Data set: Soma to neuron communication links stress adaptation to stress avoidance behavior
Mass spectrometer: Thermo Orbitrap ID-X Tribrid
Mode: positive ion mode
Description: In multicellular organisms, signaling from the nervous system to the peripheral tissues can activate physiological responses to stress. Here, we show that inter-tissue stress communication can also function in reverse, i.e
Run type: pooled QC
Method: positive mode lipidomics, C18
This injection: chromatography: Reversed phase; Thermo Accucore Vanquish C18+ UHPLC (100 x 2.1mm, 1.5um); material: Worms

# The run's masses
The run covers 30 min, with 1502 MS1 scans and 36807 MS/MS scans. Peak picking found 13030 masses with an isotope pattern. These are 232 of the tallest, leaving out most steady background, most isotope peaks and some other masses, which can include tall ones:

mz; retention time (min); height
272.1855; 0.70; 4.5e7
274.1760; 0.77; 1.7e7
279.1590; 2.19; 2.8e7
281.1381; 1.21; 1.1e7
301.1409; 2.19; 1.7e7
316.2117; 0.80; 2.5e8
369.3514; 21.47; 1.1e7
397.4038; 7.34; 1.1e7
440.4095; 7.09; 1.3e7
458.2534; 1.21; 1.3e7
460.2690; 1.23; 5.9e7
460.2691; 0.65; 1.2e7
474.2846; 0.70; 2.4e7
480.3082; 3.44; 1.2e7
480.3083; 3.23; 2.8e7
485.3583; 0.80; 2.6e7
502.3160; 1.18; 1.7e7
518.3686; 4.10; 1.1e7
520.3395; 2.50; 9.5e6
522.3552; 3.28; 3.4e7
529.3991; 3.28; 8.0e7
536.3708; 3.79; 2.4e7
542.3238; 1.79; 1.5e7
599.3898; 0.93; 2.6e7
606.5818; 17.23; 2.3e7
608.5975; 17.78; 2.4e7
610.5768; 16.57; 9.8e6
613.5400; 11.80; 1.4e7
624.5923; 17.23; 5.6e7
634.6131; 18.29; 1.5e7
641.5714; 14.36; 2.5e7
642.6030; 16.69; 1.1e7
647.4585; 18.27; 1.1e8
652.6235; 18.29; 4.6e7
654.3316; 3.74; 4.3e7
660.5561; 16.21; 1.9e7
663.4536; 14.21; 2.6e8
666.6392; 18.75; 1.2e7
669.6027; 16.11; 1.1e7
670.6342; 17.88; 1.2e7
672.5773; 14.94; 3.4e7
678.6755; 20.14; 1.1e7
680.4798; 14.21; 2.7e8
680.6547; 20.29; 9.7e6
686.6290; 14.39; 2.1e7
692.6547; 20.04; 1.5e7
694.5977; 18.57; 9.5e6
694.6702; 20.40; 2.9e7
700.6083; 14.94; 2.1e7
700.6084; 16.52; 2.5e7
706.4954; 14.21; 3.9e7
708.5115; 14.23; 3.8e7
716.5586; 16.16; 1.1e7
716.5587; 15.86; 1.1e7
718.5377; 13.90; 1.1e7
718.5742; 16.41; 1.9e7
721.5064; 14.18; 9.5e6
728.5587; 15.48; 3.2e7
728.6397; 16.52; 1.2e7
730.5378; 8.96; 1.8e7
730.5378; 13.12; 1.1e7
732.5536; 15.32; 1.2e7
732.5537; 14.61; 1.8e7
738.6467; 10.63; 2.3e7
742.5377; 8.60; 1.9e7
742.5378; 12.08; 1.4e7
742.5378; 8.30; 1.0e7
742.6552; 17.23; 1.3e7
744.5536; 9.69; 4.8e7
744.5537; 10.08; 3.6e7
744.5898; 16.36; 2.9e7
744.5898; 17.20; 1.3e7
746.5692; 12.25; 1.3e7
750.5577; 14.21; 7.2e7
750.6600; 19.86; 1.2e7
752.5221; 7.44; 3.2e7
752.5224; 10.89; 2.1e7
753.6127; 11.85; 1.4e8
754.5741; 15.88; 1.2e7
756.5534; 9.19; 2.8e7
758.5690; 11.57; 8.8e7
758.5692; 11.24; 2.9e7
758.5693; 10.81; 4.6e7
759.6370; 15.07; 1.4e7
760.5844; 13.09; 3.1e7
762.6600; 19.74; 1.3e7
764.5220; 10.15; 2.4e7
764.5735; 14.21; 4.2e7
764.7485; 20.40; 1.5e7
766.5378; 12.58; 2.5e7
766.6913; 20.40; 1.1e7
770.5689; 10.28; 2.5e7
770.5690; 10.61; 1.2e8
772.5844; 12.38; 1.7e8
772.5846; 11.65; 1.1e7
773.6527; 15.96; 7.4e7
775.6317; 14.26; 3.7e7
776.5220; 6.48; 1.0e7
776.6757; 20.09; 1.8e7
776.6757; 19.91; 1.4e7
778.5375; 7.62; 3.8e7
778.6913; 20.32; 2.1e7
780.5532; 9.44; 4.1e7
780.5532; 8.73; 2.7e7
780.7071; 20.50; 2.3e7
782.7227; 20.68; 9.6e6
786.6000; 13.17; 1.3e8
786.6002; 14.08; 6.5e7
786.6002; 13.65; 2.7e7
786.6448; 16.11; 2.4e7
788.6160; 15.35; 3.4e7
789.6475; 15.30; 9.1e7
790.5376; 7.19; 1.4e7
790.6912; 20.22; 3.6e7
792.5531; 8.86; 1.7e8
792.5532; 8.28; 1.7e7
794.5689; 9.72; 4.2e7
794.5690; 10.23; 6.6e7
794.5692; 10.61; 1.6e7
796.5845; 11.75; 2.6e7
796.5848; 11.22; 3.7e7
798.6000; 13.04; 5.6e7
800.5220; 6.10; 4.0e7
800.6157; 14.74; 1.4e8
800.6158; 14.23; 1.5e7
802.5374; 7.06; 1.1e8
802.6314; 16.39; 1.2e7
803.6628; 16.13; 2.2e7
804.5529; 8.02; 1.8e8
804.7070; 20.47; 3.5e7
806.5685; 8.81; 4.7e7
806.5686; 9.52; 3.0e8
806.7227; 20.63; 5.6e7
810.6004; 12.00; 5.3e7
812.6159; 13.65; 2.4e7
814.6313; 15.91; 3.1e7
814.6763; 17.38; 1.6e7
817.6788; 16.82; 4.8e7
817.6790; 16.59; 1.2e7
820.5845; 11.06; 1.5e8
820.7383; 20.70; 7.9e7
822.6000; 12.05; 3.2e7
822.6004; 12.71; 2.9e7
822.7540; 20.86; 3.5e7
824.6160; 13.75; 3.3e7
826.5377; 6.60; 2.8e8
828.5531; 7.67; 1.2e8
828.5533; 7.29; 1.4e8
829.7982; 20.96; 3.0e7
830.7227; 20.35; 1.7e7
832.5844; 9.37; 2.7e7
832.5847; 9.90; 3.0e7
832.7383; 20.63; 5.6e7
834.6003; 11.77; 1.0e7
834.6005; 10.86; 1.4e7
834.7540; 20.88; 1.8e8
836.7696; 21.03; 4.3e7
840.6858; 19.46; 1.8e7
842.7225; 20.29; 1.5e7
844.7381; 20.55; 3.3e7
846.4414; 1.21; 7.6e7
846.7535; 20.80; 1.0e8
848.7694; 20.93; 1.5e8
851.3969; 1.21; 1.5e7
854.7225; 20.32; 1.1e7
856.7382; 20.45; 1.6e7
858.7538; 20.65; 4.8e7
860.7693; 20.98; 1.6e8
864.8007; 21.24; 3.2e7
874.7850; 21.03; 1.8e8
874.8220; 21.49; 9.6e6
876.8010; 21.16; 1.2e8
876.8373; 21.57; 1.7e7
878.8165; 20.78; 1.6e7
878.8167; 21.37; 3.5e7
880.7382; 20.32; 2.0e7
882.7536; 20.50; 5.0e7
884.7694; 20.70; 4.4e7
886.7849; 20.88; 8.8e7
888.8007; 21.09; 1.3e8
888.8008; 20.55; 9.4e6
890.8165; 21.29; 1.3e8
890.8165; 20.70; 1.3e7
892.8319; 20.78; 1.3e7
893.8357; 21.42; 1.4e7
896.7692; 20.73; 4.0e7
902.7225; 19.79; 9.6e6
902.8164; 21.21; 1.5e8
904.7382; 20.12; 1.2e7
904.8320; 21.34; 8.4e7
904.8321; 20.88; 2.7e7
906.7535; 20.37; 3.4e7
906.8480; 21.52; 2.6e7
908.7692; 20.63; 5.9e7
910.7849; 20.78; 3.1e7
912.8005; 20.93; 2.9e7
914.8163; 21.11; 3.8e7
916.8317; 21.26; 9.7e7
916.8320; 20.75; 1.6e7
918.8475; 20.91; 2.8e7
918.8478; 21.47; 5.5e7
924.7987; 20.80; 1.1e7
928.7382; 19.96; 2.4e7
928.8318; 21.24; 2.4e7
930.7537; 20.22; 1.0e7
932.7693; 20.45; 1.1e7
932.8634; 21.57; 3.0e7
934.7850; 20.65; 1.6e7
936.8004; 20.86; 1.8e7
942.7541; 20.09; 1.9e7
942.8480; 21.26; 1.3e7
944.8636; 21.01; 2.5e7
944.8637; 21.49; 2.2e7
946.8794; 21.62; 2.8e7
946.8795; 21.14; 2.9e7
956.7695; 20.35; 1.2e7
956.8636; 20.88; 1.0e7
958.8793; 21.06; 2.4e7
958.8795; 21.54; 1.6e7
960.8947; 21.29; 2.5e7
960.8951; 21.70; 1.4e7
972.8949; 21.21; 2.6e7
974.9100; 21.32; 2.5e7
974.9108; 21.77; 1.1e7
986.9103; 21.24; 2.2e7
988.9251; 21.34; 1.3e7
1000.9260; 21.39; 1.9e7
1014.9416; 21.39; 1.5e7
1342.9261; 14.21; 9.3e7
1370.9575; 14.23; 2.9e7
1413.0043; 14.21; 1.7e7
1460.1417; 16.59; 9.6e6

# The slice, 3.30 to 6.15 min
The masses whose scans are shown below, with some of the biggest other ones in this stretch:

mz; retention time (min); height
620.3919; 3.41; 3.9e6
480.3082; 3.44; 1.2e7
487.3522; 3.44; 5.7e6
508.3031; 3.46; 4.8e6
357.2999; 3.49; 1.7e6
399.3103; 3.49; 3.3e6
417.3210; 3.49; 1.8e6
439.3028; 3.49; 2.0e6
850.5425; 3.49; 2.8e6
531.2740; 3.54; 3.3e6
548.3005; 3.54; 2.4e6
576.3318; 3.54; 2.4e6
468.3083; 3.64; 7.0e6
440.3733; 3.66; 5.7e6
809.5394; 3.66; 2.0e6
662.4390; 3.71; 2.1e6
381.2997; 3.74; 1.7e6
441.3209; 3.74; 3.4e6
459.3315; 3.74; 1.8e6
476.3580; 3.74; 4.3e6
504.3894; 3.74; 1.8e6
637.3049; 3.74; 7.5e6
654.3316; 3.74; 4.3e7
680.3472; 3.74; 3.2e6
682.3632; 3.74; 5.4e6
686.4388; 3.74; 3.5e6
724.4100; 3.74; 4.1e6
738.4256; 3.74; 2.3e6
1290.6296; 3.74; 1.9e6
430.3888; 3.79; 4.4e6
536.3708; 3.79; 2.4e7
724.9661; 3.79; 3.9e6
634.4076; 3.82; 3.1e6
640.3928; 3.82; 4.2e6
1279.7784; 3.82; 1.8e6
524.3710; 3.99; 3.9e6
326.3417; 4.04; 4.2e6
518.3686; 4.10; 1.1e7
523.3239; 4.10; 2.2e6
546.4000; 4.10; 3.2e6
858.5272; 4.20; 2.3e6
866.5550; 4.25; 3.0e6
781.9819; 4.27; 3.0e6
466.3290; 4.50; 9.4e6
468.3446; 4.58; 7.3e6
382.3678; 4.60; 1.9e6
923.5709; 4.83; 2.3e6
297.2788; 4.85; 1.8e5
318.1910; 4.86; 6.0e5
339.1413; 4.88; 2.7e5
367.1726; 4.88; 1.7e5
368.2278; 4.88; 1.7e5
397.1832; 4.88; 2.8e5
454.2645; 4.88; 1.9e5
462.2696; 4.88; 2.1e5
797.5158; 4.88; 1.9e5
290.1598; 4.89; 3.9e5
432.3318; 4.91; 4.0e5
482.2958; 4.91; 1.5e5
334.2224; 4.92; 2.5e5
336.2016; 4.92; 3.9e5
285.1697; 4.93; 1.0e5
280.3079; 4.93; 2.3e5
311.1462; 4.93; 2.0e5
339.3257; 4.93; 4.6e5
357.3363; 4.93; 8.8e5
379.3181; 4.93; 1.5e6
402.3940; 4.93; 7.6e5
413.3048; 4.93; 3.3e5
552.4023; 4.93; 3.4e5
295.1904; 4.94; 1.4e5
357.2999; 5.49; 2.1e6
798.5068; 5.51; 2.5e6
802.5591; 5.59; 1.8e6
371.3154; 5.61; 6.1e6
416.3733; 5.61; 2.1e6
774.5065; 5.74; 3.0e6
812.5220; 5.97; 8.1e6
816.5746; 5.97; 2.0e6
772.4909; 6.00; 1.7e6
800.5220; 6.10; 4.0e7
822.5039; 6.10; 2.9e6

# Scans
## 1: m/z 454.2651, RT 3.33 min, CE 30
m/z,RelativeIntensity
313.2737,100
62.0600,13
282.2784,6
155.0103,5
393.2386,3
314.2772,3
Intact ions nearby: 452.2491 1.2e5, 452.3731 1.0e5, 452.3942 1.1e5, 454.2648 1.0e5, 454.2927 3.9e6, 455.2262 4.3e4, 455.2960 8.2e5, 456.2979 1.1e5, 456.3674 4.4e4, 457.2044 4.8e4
Low-mass fragments fit 62.0600 C2H8NO+. Tentative formulas, best first: C20H40NO10+, score 0.54. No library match. The spectrum may be mixed.

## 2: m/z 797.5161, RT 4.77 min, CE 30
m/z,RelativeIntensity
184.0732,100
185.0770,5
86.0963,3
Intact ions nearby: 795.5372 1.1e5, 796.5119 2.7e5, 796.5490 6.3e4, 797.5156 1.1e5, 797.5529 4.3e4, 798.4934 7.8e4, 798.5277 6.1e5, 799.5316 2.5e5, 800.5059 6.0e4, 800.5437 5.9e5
A weak lead: PS 37:5, C43H74NO10P, [M+H]+. The selected precursor is its M+1 isotope peak. Confidence 0.67.

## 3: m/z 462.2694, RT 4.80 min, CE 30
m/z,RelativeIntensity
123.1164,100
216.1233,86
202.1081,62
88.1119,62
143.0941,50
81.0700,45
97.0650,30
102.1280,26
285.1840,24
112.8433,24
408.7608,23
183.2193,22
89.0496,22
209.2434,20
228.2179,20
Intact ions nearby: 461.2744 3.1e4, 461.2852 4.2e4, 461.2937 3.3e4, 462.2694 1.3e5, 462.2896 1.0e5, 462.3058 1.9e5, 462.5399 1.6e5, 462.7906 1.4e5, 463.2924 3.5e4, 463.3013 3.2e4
Low-mass fragments fit 123.1164 C9H15+, 102.1280 C6H16N+, 97.0650 C6H9O+, 88.1119 C5H14N+, 81.0700 C6H9+. No formula scored well. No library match. The spectrum may be mixed.

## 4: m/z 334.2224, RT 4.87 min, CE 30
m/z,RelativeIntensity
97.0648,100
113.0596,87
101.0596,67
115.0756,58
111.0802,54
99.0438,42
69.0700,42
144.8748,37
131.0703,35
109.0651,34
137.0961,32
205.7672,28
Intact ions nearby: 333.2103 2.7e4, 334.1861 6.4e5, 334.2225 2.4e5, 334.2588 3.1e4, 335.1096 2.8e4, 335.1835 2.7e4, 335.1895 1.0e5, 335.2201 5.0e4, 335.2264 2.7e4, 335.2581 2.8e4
Ion C16H32NO6+, likely [M+NH4]+ of C16H28O6; structure open. Confidence 0.74. The spectrum may be mixed.

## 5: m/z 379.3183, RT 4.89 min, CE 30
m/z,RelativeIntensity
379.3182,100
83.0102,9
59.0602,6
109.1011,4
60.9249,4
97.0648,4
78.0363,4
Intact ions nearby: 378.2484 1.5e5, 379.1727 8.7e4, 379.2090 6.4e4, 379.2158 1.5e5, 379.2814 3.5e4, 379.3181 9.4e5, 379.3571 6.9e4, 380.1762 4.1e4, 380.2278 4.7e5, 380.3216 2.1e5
Ion C22H44NaO3+, likely [M+Na]+ of C22H44O3; structure open. This ion alone may not settle the call. Confidence 0.91.

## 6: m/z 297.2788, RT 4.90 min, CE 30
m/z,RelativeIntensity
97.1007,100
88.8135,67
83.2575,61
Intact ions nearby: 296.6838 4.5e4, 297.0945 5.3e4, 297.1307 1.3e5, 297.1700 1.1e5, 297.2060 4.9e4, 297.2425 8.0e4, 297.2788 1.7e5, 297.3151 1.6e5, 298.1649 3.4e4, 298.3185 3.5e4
Composition C19H37O2+; not identified further. This scan alone may not settle the call. The spectrum may be mixed.

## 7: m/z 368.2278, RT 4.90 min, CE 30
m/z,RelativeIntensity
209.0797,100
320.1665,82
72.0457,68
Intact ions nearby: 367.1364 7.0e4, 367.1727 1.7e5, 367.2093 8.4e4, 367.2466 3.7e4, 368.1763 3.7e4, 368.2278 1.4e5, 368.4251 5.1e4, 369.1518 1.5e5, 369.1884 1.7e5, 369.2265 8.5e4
Tentative composition C16H34NO8+. This ion alone may not settle the call. The spectrum may be mixed.

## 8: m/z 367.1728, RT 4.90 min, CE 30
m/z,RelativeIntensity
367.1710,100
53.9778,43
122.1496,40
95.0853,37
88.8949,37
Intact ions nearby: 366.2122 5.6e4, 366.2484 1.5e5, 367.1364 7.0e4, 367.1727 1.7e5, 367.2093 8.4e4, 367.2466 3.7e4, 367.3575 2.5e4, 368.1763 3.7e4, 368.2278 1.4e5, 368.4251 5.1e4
Composition C17H28NaO7+; not identified further. This ion alone may not settle the call. The spectrum may be mixed.

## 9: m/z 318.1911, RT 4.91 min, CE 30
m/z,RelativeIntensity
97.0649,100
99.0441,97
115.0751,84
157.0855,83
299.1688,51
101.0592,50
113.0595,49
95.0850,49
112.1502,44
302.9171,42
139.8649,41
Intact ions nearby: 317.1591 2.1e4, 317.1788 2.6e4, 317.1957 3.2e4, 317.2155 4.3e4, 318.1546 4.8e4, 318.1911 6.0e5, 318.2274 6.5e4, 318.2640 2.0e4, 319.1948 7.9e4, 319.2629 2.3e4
Fragment formulas: 115.0751 C6H11O2+, 99.0441 C5H7O2+, 97.0649 C6H9O+. Tentative composition C15H28NO6+. Confidence 0.87.

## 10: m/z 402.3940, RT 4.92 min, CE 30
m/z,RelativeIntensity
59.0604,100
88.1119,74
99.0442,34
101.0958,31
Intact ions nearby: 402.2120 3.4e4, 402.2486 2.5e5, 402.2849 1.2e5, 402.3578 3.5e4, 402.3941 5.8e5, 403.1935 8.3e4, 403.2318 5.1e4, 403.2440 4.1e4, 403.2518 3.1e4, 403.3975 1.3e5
Composition C24H52NO3+; not identified further. This scan alone may not settle the call. Confidence 0.91.

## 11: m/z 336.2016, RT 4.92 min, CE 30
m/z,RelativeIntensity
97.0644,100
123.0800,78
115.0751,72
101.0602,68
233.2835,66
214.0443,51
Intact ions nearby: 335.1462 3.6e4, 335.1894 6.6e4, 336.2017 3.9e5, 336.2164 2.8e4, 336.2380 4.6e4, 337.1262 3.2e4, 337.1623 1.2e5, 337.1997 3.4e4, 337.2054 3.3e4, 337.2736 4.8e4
Fragments: 123.0800 C8H11O+, 115.0751 C6H11O2+, 101.0602 C5H9O2+, 97.0644 C6H9O+. Composition C15H30NO7+; not identified further. Confidence 0.92.

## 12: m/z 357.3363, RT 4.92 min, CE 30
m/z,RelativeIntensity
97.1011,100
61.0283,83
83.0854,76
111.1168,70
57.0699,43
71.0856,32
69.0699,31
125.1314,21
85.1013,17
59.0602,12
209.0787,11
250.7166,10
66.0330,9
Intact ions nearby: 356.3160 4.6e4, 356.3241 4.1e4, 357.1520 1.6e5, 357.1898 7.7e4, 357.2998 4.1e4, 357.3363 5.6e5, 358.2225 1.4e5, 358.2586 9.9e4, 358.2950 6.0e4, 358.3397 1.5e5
Appears at about the same time as scan 5, and the two masses fit one molecule, C22H44O3, as [M+Na]+ there and [M+H]+ here. The ion is then C22H45O3+.
Structure candidates for C22H44O3 [M+H]+, most likely first:
20-hydroxyicosyl acetate, CC(=O)OCCCCCCCCCCCCCCCCCCCCO (0.23)
none of these (0.77)

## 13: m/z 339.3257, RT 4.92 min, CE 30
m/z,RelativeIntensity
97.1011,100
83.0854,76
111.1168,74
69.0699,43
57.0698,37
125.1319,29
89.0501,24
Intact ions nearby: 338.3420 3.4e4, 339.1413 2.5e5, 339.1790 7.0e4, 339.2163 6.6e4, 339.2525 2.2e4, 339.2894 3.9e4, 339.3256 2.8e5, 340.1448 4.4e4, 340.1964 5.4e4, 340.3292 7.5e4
Fragment formulas: 97.1011 C7H13+, 83.0854 C6H11+. Composition C22H43O2+; not identified further. Confidence 1.00.

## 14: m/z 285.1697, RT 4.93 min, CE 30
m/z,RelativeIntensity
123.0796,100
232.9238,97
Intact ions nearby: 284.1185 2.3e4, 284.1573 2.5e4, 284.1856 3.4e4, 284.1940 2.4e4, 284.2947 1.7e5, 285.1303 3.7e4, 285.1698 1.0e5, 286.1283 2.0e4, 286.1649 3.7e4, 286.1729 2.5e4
Composition C15H25O5+; not identified further. This ion alone may not settle the call. Confidence 0.92.

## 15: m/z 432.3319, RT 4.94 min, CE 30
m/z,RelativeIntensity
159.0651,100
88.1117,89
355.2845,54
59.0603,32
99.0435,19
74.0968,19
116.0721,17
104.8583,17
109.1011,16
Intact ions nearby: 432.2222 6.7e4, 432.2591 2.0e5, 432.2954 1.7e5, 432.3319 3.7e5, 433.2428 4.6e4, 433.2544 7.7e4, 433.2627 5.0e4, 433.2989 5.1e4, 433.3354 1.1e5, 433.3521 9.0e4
Fragments: 355.2845 C21H39O4+, 159.0651 C7H11O4+, 109.1011 C8H13+, 99.0435 C5H7O2+. Composition C23H46NO6+; not identified further. Confidence 0.98.

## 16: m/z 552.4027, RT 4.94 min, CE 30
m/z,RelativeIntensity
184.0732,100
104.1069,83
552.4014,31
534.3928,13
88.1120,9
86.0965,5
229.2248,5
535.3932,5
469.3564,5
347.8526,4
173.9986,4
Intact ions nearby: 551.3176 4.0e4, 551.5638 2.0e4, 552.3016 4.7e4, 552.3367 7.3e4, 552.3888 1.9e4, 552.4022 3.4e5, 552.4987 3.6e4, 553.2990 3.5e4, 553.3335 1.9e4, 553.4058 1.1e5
Assigned product ions: 184.0732 C5H15NO4P+, 104.1069 C5H14NO+, 88.1120 C5H14N+. lysophosphatidylcholine; LPC 20:0; C28H58NO7P; [M+H]+.

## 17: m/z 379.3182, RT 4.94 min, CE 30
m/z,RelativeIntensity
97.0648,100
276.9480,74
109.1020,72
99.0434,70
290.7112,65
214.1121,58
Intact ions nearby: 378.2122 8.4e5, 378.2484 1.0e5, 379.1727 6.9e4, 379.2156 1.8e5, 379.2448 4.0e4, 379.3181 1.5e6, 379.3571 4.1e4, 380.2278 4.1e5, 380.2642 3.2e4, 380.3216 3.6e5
Ion C22H44NaO3+, likely [M+Na]+ of C22H44O3; structure open. This ion alone may not settle the call. Confidence 0.91.

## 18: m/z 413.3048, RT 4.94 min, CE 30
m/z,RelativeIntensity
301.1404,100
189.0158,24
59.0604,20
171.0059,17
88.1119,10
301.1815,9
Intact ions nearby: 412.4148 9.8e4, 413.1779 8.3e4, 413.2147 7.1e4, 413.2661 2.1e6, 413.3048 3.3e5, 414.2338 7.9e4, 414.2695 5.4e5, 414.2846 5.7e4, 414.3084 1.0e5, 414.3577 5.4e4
Low-mass fragments fit 88.1119 C5H14N+, 59.0604 C2H7N2+. No formula scored well. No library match. The spectrum may be mixed.

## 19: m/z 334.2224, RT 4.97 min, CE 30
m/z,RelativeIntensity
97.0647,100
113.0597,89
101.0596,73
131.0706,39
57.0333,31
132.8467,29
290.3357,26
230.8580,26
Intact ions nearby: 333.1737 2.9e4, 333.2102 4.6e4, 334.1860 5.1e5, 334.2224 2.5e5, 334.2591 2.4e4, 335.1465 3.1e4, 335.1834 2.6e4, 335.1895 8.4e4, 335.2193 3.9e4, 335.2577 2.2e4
Fragment formulas: 113.0597 C6H9O2+, 97.0647 C6H9O+. Composition C16H32NO6+; not identified further. Confidence 0.95.

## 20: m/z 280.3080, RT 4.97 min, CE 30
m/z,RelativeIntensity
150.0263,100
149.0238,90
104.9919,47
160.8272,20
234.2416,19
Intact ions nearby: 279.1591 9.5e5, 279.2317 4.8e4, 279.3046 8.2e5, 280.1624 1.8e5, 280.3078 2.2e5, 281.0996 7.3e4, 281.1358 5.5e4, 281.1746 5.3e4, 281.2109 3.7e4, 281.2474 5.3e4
Composition C20H39+; not identified further. The selected precursor is its M+1 isotope peak. The spectrum may be mixed.

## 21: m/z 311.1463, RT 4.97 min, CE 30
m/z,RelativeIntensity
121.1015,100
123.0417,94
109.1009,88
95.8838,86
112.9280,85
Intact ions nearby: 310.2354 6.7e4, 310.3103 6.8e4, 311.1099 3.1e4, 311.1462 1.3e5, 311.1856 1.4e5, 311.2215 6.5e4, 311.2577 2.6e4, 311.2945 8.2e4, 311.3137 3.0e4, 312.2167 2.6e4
Tentative composition C14H24NaO6+. This ion alone may not settle the call. Confidence 0.86. The spectrum may be mixed.

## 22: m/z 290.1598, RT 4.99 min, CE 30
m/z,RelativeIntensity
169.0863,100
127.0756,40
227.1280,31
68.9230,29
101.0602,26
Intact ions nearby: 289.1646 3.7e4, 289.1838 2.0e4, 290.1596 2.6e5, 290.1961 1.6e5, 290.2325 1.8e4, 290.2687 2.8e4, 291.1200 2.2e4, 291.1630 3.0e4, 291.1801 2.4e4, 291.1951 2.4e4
Peaks explained: 227.1280 C12H19O4+, 169.0863 C9H13O3+, 127.0756 C7H11O2+, 101.0602 C5H9O2+. Composition C13H24NO6+; not identified further. Confidence 0.91.
Structure candidates for C13H23NO6 [M+H]+, most likely first:
diethyl 2-[(2S)-4-methyl-1-nitropentan-2-yl]propanedioate, CCOC(=O)C(C(=O)OCC)C(CC(C)C)C[N+](=O)[O-] (0.18)
none of these (0.82)

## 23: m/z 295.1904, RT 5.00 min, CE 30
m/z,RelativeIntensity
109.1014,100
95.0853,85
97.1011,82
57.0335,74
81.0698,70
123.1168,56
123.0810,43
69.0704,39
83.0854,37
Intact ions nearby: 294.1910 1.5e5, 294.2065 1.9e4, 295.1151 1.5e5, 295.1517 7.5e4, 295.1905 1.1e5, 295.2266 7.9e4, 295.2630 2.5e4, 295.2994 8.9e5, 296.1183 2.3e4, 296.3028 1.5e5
Assigned product ions: 109.1014 C8H13+, 97.1011 C7H13+, 95.0853 C7H11+, 57.0335 C3H5O+. Composition C17H27O4+; not identified further. Confidence 0.97.
Structure candidates for C17H26O4 [M+H]+, most likely first:
C=C1OC(O)=C(C(=O)CCCCCCCCCCC)C1=O (0.13)
Nordihydrocapsiate, COc1cc(COC(=O)CCCCCC(C)C)ccc1O (0.05)
9,10,17-trihydroxyheptadeca-4,6-diyn-3-one, CCC(=O)C#CC#CCC(O)C(O)CCCCCCCO (0.03)
none of these (0.79)

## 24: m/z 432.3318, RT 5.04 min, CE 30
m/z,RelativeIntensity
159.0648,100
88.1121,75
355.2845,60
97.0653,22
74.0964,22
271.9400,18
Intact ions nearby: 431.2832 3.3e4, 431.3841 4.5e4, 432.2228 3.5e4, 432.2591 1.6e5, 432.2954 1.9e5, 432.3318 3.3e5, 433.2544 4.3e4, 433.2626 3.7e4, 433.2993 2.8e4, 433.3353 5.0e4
Assigned ions: 355.2845 C21H39O4+, 159.0648 C7H11O4+, 97.0653 C6H9O+. Composition C23H46NO6+; not identified further. Confidence 0.98.

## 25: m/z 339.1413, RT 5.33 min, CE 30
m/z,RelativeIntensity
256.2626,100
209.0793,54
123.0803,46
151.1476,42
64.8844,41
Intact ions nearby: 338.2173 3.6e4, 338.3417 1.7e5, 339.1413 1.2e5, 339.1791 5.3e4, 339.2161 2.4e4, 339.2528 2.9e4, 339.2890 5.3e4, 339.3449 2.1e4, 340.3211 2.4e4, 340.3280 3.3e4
Composition C15H24NaO7+; not identified further. This ion alone may not settle the call. The spectrum may be mixed.

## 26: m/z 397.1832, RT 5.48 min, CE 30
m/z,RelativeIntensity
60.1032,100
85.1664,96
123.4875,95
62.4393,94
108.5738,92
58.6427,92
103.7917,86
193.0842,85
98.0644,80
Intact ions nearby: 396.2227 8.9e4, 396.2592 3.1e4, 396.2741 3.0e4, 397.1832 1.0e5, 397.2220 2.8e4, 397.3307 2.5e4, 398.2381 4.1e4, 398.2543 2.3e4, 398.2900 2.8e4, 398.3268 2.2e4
Composition C18H30NaO8+; not identified further. This scan alone may not settle the call. Much of the strong signal is not assigned to this ion.

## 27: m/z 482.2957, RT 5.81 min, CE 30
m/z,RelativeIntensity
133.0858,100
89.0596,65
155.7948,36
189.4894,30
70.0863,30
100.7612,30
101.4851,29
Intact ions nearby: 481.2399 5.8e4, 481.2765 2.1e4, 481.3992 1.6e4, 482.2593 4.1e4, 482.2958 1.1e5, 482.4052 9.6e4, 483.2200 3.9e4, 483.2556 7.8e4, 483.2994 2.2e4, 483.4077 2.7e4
Composition C22H44NO10+; not identified further. This scan alone may not settle the call. Confidence 0.95. The spectrum may be mixed.

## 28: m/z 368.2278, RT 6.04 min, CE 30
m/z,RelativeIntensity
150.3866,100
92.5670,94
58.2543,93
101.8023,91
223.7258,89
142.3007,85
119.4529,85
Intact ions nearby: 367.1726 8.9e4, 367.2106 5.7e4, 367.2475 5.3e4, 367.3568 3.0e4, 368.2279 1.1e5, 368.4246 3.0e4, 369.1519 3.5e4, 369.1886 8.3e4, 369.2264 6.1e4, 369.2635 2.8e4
Tentative composition C16H34NO8+. This ion alone may not settle the call. Much of the strong signal is not assigned to this ion.

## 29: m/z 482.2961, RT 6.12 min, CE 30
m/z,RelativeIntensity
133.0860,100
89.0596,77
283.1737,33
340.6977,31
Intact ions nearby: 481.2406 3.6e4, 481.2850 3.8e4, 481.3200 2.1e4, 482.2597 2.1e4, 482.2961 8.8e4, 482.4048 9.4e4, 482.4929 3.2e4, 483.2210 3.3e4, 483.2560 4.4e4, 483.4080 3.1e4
Composition C22H44NO10+; not identified further. This scan alone may not settle the call. Confidence 0.95. The spectrum may be mixed.

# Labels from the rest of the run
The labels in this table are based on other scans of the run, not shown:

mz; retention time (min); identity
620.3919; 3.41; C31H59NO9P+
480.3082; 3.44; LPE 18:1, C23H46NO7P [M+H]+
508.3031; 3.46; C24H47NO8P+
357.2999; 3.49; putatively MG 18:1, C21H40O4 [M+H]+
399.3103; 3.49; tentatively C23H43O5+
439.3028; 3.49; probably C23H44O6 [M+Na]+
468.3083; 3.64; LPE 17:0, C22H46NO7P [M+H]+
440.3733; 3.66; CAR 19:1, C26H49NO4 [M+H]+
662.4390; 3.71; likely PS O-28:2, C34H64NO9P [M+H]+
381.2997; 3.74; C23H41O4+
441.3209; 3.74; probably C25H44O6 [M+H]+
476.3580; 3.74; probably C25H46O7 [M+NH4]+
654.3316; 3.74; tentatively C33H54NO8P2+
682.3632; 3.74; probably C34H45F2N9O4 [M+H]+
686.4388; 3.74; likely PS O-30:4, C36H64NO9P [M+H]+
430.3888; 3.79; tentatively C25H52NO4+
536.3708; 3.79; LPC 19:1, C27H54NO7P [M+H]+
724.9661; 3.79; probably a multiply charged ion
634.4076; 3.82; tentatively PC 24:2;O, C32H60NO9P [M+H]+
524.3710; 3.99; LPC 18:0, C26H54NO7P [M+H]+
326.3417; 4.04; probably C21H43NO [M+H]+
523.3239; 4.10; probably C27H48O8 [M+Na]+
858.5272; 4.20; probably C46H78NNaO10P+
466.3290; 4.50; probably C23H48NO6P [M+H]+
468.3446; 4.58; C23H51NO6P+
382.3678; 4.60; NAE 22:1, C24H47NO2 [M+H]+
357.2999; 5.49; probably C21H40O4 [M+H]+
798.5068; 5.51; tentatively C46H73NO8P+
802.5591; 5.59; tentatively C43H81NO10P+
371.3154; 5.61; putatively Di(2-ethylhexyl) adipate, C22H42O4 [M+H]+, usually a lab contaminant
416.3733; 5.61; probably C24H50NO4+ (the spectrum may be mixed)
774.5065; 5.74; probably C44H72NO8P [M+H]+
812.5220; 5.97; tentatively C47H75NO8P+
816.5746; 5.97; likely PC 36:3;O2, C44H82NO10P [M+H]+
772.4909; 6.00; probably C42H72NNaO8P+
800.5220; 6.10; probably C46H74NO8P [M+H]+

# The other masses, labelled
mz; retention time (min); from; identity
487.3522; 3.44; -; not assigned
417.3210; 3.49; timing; probably [M+H]+ of the molecule that gives 439.3028 (C23H44O6)
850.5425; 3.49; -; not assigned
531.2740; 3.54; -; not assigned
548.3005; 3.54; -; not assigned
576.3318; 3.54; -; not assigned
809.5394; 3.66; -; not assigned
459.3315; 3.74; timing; probably [M+H]+ of the molecule that gives 476.3580 (C25H46O7)
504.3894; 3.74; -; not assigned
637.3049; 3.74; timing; probably [M+H]+ of the molecule that gives 654.3316 (tentatively C33H50O8P2)
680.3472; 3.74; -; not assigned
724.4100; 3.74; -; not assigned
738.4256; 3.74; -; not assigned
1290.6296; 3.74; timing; probably [2M+NH4]+ of the molecule that gives 654.3316 (tentatively C33H50O8P2)
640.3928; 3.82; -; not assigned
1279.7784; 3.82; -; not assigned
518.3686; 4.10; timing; probably [M+NH4]+ of the molecule that gives 523.3239 (C27H48O8)
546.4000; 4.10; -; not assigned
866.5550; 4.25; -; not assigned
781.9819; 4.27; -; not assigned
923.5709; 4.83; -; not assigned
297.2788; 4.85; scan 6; probably C19H37O2+ (the spectrum may be mixed)
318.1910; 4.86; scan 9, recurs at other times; tentatively C15H28NO6+ (perhaps background, or a peak's tail)
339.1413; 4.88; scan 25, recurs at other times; probably C15H24NaO7+ (the spectrum may be mixed) (perhaps background, or a peak's tail)
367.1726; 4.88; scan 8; probably C17H28NaO7+ (the spectrum may be mixed)
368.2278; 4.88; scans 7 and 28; tentatively C16H34NO8+ (the spectrum may be mixed)
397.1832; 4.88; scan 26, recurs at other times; probably C18H30NaO8+ (the spectrum may be mixed) (perhaps background, or a peak's tail)
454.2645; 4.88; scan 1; not assigned
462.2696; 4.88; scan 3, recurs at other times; not assigned (perhaps background, or a peak's tail)
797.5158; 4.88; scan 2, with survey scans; probably an isotope peak of 796.5121
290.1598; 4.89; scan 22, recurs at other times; C13H24NO6+ (perhaps background, or a peak's tail)
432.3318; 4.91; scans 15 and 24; C23H46NO6+
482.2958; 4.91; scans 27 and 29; probably C22H44NO10+ (the spectrum may be mixed)
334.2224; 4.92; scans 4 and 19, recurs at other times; probably C16H28O6 [M+NH4]+ (the spectrum may be mixed) (perhaps background, or a peak's tail)
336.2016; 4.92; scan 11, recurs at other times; C15H30NO7+ (perhaps background, or a peak's tail)
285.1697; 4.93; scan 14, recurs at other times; probably C15H25O5+ (perhaps background, or a peak's tail)
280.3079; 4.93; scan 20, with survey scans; probably an isotope peak of 279.3045
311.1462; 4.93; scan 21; tentatively C14H24NaO6+ (the spectrum may be mixed)
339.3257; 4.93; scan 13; C22H43O2+
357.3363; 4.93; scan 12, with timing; probably [M+H]+ of the molecule that gives 379.3181 (C22H44O3)
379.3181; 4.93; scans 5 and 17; probably C22H44O3 [M+Na]+
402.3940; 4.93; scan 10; probably C24H52NO3+
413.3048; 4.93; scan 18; not assigned
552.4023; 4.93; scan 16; LPC 20:0, C28H58NO7P [M+H]+
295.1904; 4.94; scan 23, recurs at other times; C17H27O4+ (perhaps background, or a peak's tail)
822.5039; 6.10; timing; probably [M+Na]+ of the molecule that gives 800.5220 (C46H74NO8P)

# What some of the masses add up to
- At 3.49 min, 2 masses probably come from one molecule, C23H44O6: 439.3028 [M+Na]+ and 417.3210 [M+H]+.
- At 3.74 min, 2 masses probably come from one molecule, C25H46O7: 476.3580 [M+NH4]+ and 459.3315 [M+H]+.
- At 3.74 min, 3 masses probably come from one molecule, C33H50O8P2: 654.3316 [M+NH4]+, 637.3049 [M+H]+ and 1290.6296 [2M+NH4]+.
- At 4.10 min, 2 masses probably come from one molecule, C27H48O8: 523.3239 [M+Na]+ and 518.3686 [M+NH4]+.
- At 4.93 min, 2 masses probably come from one molecule, C22H44O3: 379.3181 [M+Na]+ and 357.3363 [M+H]+.
- At 6.10 min, 2 masses probably come from one molecule, C46H74NO8P: 800.5220 [M+H]+ and 822.5039 [M+Na]+.